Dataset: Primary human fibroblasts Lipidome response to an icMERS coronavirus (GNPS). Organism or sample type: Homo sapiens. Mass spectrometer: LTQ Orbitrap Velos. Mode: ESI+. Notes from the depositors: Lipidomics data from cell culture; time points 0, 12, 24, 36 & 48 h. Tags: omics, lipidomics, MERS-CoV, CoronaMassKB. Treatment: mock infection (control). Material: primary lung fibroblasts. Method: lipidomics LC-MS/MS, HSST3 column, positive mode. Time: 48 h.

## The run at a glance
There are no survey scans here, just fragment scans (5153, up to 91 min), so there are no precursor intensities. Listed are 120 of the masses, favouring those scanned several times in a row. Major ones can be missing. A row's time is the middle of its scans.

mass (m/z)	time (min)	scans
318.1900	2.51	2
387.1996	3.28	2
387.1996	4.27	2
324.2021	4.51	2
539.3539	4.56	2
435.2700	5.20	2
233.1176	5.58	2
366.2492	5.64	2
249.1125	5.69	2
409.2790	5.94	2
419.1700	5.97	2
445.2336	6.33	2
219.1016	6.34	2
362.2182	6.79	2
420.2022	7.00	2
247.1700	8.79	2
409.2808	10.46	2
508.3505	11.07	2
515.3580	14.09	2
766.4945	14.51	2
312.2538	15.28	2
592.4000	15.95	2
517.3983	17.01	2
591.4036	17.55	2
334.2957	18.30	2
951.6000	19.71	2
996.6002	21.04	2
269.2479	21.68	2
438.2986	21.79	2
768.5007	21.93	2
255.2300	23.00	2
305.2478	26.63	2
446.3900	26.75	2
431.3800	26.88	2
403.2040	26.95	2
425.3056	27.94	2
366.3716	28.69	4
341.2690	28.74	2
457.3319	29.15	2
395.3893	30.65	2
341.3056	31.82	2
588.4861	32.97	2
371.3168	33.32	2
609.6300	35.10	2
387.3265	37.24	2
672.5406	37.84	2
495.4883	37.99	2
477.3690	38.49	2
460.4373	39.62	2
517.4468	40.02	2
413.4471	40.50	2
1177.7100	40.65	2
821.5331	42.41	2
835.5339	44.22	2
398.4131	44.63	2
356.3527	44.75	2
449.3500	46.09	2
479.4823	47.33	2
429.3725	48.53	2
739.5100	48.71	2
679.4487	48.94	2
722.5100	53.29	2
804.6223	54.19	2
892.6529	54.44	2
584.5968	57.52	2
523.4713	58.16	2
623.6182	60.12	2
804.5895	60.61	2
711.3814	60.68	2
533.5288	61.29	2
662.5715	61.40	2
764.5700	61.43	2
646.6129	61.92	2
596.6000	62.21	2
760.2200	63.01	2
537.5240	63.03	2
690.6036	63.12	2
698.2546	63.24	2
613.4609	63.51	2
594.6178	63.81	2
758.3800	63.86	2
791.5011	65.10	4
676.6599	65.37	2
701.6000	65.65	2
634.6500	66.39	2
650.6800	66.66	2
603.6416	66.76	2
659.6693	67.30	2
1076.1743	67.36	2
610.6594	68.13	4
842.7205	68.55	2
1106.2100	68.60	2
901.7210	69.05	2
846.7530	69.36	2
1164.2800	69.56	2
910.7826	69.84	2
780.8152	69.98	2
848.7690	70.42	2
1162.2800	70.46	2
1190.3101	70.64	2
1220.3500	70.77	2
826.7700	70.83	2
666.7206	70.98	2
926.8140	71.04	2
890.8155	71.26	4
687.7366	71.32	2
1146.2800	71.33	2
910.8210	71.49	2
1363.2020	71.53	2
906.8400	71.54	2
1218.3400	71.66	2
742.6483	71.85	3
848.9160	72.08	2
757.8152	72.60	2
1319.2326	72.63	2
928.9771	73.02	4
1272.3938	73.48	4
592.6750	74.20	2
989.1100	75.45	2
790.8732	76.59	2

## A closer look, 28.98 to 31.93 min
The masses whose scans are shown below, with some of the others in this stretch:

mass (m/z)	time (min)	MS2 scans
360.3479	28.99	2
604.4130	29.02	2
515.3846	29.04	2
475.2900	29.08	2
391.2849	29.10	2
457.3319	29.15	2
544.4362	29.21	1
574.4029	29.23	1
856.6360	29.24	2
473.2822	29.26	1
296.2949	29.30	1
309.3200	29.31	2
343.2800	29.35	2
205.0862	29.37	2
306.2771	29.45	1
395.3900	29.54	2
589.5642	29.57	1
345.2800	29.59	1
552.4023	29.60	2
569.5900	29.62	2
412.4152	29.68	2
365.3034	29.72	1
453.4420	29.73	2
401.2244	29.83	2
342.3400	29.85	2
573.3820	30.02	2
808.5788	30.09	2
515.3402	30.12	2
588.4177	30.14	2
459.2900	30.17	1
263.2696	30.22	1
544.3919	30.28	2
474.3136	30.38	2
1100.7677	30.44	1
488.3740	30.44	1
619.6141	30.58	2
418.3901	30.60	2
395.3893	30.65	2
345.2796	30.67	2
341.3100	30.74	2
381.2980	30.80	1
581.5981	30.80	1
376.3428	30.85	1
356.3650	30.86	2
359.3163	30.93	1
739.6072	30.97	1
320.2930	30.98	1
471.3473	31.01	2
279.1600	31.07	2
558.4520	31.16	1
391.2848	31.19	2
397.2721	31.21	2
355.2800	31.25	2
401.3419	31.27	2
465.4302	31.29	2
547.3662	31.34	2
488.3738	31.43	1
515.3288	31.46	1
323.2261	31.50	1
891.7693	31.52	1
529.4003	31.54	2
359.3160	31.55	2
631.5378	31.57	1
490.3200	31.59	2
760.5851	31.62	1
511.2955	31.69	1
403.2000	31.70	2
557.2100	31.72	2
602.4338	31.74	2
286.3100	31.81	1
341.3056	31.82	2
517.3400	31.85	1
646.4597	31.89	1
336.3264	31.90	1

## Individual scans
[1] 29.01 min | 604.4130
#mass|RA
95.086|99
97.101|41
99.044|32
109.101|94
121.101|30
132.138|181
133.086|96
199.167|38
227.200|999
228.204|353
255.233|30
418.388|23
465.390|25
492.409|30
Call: By mass alone: 132.138 C7H18NO+, 109.101 C8H13+, 95.086 C7H11+. No formula scored well. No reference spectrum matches.

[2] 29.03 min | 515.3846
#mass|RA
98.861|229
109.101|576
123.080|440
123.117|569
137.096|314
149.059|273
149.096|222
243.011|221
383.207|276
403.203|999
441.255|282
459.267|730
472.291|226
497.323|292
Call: By mass alone: 123.117 C9H15+, 109.101 C8H13+. No formula scored well. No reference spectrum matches.

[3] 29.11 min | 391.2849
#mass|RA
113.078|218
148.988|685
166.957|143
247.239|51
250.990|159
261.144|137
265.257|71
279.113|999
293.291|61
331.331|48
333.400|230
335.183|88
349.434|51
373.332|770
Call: Tentative composition C24H39O4+. A better scan would help confirm this. Much of the strong signal is not assigned to this ion.

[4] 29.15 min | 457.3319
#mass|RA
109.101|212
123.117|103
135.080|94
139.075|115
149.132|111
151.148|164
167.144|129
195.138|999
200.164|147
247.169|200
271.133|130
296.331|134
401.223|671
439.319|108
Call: Tentative composition C29H45O4+. A better scan would help confirm this. Estimated probability 0.65.
Peak formulas, by exact mass:
- 109.101 = C8H13+
- 123.117 = C9H15+
- 135.080 = C9H11O+
- 139.075 = C8H11O2+
- 149.132 = C11H17+
- 151.148 = C11H19+
- 167.144 = C11H19O+
- 195.138 = C12H19O2+
- 247.169 = C16H23O2+
- 271.133 = C17H19O3+ loss of C12H26O
- 439.319 = C29H43O3+ loss of H2O

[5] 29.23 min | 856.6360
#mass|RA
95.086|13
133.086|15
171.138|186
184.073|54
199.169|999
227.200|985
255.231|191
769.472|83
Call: Ion C44H90NO14+, likely [M+NH4]+ of C44H86O14; structure open. Estimated probability 0.75.
Peak formulas, by exact mass:
- 171.138 = C10H19O2+
- 199.169 = C12H23O2+
- 227.200 = C14H27O2+
- 255.231 = C16H31O2+
Chance of each structure for C44H86O14 [M+NH4]+:
- 0.45 CCCCCCCCCCCC(=O)OCCOCCOCCOCCOCCOCCOCCOCCOCCOCCOCCOC(=O)CCCCCCCCC
- 0.55 other

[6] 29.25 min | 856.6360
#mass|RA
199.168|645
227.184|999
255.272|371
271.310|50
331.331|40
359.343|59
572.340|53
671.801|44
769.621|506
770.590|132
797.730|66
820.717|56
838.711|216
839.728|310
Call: Tentative composition C44H90NO14+. A better scan would help confirm this. Much of the strong signal is not assigned to this ion.

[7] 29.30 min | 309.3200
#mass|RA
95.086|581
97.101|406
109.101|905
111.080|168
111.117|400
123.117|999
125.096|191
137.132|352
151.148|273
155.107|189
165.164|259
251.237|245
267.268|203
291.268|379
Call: By mass alone: 109.101 C8H13+, 97.101 C7H13+, 95.086 C7H11+. No formula scored well. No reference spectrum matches.

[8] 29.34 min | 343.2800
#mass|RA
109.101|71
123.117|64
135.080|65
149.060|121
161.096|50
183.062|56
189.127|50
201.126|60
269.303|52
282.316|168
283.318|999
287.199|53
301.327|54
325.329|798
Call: By mass alone: 123.117 C9H15+, 109.101 C8H13+. No formula scored well. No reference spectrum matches.

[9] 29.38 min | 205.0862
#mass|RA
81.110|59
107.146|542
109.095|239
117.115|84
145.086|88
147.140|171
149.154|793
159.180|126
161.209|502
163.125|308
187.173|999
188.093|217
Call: Composition C12H13O3+; not identified further. A better scan would help confirm this. Much of the strong signal is not assigned to this ion.

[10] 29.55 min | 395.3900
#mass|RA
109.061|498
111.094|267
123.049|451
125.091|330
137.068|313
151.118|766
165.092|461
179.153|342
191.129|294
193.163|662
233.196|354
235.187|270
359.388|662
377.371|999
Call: Composition C26H51O2+; not identified further. A better scan would help confirm this. Much of the strong signal is not assigned to this ion.

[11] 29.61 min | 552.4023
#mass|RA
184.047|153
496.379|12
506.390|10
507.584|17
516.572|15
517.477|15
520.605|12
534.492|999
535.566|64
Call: Tentative composition C28H59NO7P+. Much of the strong signal is not assigned to this ion.

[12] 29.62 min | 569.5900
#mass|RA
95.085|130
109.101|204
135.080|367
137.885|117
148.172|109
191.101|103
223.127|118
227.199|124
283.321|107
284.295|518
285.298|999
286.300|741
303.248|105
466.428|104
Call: The ion at 285.298 would be the monomer if this is a proton-bound dimer. By mass alone: 109.101 C8H13+, 95.085 C7H11+. No formula scored well. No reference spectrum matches.

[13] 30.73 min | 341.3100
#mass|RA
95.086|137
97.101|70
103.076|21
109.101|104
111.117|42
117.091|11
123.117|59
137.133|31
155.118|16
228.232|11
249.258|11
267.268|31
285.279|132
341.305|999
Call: By mass alone: 137.133 C10H17+, 123.117 C9H15+, 111.117 C8H15+, 109.101 C8H13+, 97.101 C7H13+, 95.086 C7H11+. No formula scored well. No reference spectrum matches.

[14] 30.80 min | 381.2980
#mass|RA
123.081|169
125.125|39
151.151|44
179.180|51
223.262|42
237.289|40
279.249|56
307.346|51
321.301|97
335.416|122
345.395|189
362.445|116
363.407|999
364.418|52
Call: Tentative composition C21H42NaO4+. Another ion of the same compound would help confirm this.

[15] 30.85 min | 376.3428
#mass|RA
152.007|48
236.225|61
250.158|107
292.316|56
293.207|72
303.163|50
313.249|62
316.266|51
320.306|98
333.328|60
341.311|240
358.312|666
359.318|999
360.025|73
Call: Neutral losses: NH3 to 359.318. No formula scored well. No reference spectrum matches.

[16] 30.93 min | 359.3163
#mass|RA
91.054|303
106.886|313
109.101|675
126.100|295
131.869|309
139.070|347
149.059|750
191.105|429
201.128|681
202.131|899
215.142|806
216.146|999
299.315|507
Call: Composition C21H43O4+; not identified further. A better scan would help confirm this.

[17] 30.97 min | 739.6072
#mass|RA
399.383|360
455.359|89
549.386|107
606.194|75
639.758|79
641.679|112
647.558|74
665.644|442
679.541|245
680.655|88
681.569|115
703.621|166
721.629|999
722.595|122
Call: Tentative composition C42H84NaO8+. Another ion of the same compound would help confirm this. Much of the strong signal is not assigned to this ion.

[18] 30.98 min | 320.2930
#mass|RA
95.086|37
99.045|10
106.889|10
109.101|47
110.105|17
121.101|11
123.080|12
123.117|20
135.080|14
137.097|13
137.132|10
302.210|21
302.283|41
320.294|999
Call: Tentative composition C21H38NO+. Estimated probability 0.69.
Peak formulas, by exact mass:
- 95.086 = C7H11+
- 109.101 = C8H13+
- 121.101 = C9H13+ loss of C12H25NO
- 123.080 = C8H11O+ loss of C13H27N
- 123.117 = C9H15+ loss of C12H23NO
- 135.080 = C9H11O+ loss of C12H27N
- 137.097 = C9H13O+ loss of C12H25N
- 137.132 = C10H17+ loss of C11H21NO
- 302.283 = C21H36N+ loss of H2O
- 320.294 = precursor

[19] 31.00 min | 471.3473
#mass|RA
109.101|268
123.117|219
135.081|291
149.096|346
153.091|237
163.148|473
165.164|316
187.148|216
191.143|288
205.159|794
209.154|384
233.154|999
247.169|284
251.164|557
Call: Ion C30H47O4+, likely [M+H]+ of C30H46O4; structure open. Estimated probability 0.80.
Peak formulas, by exact mass:
- 109.101 = C8H13+
- 123.117 = C9H15+
- 135.081 = C9H11O+
- 149.096 = C10H13O+
- 153.091 = C9H13O2+
- 163.148 = C12H19+
- 165.164 = C12H21+
- 187.148 = C14H19+
- 191.143 = C13H19O+
- 205.159 = C14H21O+
- 209.154 = C13H21O2+
- 233.154 = C15H21O2+
- 247.169 = C16H23O2+
- 251.164 = C15H23O3+

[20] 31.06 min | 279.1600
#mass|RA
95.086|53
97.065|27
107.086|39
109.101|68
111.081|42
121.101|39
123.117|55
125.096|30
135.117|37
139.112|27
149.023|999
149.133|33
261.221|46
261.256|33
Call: Ion C16H23O4+, likely [M+H]+ of C16H22O4; structure open. Estimated probability 0.94. Likely class: Benzene and substituted derivatives.
Peak formulas, by exact mass:
- 95.086 = C7H11+ loss of C9H12O4
- 109.101 = C8H13+ loss of C8H10O4
- 111.081 = C7H11O+ loss of C9H12O3
- 123.117 = C9H15+ loss of C7H8O4
- 149.023 = C8H5O3+ loss of C8H18O

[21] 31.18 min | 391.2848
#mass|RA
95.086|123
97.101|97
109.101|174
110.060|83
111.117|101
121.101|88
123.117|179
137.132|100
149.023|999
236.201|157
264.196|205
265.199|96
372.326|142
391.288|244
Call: Tentative composition C24H39O4+. Estimated probability 0.86.
Peak formulas, by exact mass:
- 95.086 = C7H11+
- 97.101 = C7H13+
- 109.101 = C8H13+
- 111.117 = C8H15+
- 121.101 = C9H13+
- 123.117 = C9H15+
- 137.132 = C10H17+
- 149.023 = C8H5O3+
- 391.288 = precursor

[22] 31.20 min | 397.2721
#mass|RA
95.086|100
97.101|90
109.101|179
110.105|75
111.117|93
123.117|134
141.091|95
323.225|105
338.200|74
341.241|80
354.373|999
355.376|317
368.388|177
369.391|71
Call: By mass alone: 123.117 C9H15+, 111.117 C8H15+, 109.101 C8H13+, 97.101 C7H13+, 95.086 C7H11+. No formula scored well. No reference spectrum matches.

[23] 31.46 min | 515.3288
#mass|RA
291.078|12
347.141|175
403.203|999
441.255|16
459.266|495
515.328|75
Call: Ion C31H48O4P+, likely [M+H]+ of C31H47O4P; structure open. Estimated probability 0.85.
Peak formulas, by exact mass:
- 347.141 = C19H24O4P+ loss of C12H24
- 403.203 = C23H32O4P+ loss of C8H16
- 459.266 = C27H40O4P+ loss of C4H8
- 515.328 = precursor

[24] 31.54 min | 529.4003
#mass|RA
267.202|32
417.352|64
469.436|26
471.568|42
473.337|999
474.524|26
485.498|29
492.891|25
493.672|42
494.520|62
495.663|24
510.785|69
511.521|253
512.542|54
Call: Tentative composition C32H53N2O4+. Estimated probability 0.68.
Peak formulas, by exact mass:
- 417.352 = C31H45+
- 473.337 = C28H45N2O4+ loss of C4H8
Chance of each structure for C32H53N2O4 [M]+:
- 0.26 Rocuronium, C=CC[N+]1(C2CC3C4CCC5CC(O)C(N6CCOCC6)CC5(C)C4CCC3(C)C2OC(C)=O)CCCC1
- 0.74 other

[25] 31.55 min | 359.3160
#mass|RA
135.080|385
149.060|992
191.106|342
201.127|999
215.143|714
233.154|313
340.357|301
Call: Tentative composition C21H43O4+.

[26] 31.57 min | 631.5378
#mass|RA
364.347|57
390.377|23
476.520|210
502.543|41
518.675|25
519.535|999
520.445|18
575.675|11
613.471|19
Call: Likely inorganic or metal-containing ion. A better scan would help confirm this. Estimated probability 0.78.

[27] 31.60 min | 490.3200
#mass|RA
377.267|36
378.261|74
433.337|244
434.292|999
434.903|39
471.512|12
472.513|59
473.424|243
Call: Ranked ion formulas (unconfirmed): C25H48NO6S+, score 0.11. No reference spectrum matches.

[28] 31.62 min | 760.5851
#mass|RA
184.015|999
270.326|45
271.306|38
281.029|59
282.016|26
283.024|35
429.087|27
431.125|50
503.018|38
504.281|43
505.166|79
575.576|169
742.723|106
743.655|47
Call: Likely the lipid PC 34:1 (C42H82NO8P, [M+H]+). Estimated probability 0.72.
Peak formulas, by exact mass:
- 184.015 = C7H7NO3P+
- 575.576 = C39H75O2+ loss of C3H8NO6P

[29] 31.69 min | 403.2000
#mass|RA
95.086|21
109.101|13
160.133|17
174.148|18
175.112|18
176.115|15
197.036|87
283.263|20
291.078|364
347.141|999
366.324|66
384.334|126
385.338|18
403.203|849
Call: Tentative composition C23H32O4P+. Estimated probability 0.60.
Peak formulas, by exact mass:
- 197.036 = C9H10O3P+
- 291.078 = C15H16O4P+ loss of C8H16
- 347.141 = C19H24O4P+ loss of C4H8
- 403.203 = precursor
Chance of each structure for C23H31O4P [M+H]+:
- 0.16 Cc1cc2c(c(C(C)(C)C)c1)OP(=O)(O)Oc1c(cc(C)cc1C(C)(C)C)C2
- 0.84 other

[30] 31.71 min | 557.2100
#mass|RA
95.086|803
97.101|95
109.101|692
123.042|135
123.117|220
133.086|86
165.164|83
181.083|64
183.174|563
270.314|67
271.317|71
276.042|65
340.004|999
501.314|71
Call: By mass alone: 165.164 C12H21+, 123.117 C9H15+, 109.101 C8H13+, 97.101 C7H13+, 95.086 C7H11+. No formula scored well. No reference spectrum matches.

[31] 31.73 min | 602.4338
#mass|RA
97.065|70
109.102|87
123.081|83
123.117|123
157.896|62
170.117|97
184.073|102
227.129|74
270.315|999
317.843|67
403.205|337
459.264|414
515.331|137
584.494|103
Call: By mass alone: 123.117 C9H15+, 109.102 C8H13+. Ranked ion formulas (unconfirmed): C36H61NO4P+, score 0.16. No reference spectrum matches.

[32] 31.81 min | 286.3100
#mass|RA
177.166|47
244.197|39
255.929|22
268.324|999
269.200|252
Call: Tentative composition C18H40NO+. A better scan would help confirm this.

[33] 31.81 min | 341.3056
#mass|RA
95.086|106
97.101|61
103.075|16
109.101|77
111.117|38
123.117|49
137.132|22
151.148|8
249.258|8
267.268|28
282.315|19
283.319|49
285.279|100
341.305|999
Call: Likely the lipid MG 18:0 (C21H42O4, [M+H-H2O]+). Estimated probability 0.82.
Peak formulas, by exact mass:
- 95.086 = C7H11+
- 97.101 = C7H13+
- 103.075 = C5H11O2+
- 109.101 = C8H13+
- 111.117 = C8H15+
- 123.117 = C9H15+
- 137.132 = C10H17+
- 151.148 = C11H19+ loss of C10H22O3
- 249.258 = C18H33+ loss of C3H8O3
- 267.268 = C18H35O+ loss of C3H6O2
- 285.279 = C18H37O2+ loss of C3H4O
- 341.305 = precursor

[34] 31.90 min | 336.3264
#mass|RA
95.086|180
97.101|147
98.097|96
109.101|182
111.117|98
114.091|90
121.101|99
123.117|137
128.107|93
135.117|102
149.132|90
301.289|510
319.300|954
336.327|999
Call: Composition C22H42NO+; not identified further. Estimated probability 0.99.
Peak formulas, by exact mass:
- 95.086 = C7H11+
- 97.101 = C7H13+
- 98.097 = C6H12N+
- 109.101 = C8H13+
- 111.117 = C8H15+
- 114.091 = C6H12NO+
- 121.101 = C9H13+
- 123.117 = C9H15+
- 128.107 = C7H14NO+
- 135.117 = C10H15+
- 149.132 = C11H17+ loss of C11H25NO
- 301.289 = C22H37+ loss of H2O + NH3
- 319.300 = C22H39O+ loss of NH3
- 336.327 = precursor

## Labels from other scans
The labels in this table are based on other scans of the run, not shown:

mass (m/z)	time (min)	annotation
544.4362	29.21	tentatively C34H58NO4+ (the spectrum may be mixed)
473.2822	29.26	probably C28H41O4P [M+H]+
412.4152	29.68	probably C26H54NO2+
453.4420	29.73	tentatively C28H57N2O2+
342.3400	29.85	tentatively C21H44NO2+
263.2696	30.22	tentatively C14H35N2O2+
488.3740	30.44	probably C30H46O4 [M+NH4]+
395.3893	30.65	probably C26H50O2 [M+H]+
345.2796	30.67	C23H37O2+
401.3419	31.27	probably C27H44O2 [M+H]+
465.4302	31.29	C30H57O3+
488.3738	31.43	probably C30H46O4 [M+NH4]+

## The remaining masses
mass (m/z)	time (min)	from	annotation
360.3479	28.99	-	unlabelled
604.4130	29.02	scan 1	unlabelled
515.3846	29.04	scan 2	unlabelled
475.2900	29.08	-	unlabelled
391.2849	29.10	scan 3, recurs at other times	tentatively C24H39O4+ (the spectrum may be mixed) (perhaps background, or a peak's tail)
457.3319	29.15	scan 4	tentatively C29H45O4+
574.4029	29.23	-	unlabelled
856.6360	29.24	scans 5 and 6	probably C44H86O14 [M+NH4]+
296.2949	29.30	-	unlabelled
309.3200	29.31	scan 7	unlabelled
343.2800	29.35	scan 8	unlabelled
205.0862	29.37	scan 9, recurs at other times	probably C12H13O3+ (the spectrum may be mixed) (perhaps background, or a peak's tail)
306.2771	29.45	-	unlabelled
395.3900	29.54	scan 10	probably C26H51O2+ (the spectrum may be mixed)
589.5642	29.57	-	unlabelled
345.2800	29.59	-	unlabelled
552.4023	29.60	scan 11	tentatively C28H59NO7P+ (the spectrum may be mixed)
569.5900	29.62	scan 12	unlabelled
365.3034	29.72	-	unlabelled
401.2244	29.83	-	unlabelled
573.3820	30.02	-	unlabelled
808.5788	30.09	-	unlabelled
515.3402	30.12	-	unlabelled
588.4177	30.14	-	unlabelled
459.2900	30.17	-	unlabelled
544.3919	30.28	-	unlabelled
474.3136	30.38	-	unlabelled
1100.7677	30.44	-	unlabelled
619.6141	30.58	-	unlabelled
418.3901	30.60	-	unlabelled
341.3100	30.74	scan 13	unlabelled
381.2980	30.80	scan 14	tentatively C21H42NaO4+
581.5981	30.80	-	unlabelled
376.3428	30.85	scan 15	unlabelled
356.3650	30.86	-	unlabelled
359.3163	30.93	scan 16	probably C21H43O4+
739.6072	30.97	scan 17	tentatively C42H84NaO8+ (the spectrum may be mixed)
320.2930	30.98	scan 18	tentatively C21H38NO+
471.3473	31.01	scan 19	probably C30H46O4 [M+H]+
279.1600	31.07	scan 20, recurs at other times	probably C16H22O4 [M+H]+ (perhaps background, or a peak's tail)
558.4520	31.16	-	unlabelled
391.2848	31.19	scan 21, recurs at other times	tentatively C24H39O4+ (perhaps background, or a peak's tail)
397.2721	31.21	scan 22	unlabelled
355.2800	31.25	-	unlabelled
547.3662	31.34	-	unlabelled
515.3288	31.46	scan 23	probably C31H47O4P [M+H]+
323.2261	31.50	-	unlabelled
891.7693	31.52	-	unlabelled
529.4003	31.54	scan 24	tentatively C32H53N2O4+
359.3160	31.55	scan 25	tentatively C21H43O4+
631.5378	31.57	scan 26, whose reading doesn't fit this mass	unlabelled
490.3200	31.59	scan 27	unlabelled
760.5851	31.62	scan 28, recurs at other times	likely PC 34:1, C42H82NO8P [M+H]+ (perhaps background, or a peak's tail)
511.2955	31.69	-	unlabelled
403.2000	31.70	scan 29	tentatively C23H32O4P+
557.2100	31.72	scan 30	unlabelled
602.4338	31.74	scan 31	unlabelled
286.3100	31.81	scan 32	tentatively C18H40NO+
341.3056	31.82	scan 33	likely MG 18:0, C21H42O4 [M+H-H2O]+
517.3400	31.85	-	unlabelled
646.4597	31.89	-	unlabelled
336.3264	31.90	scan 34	C22H42NO+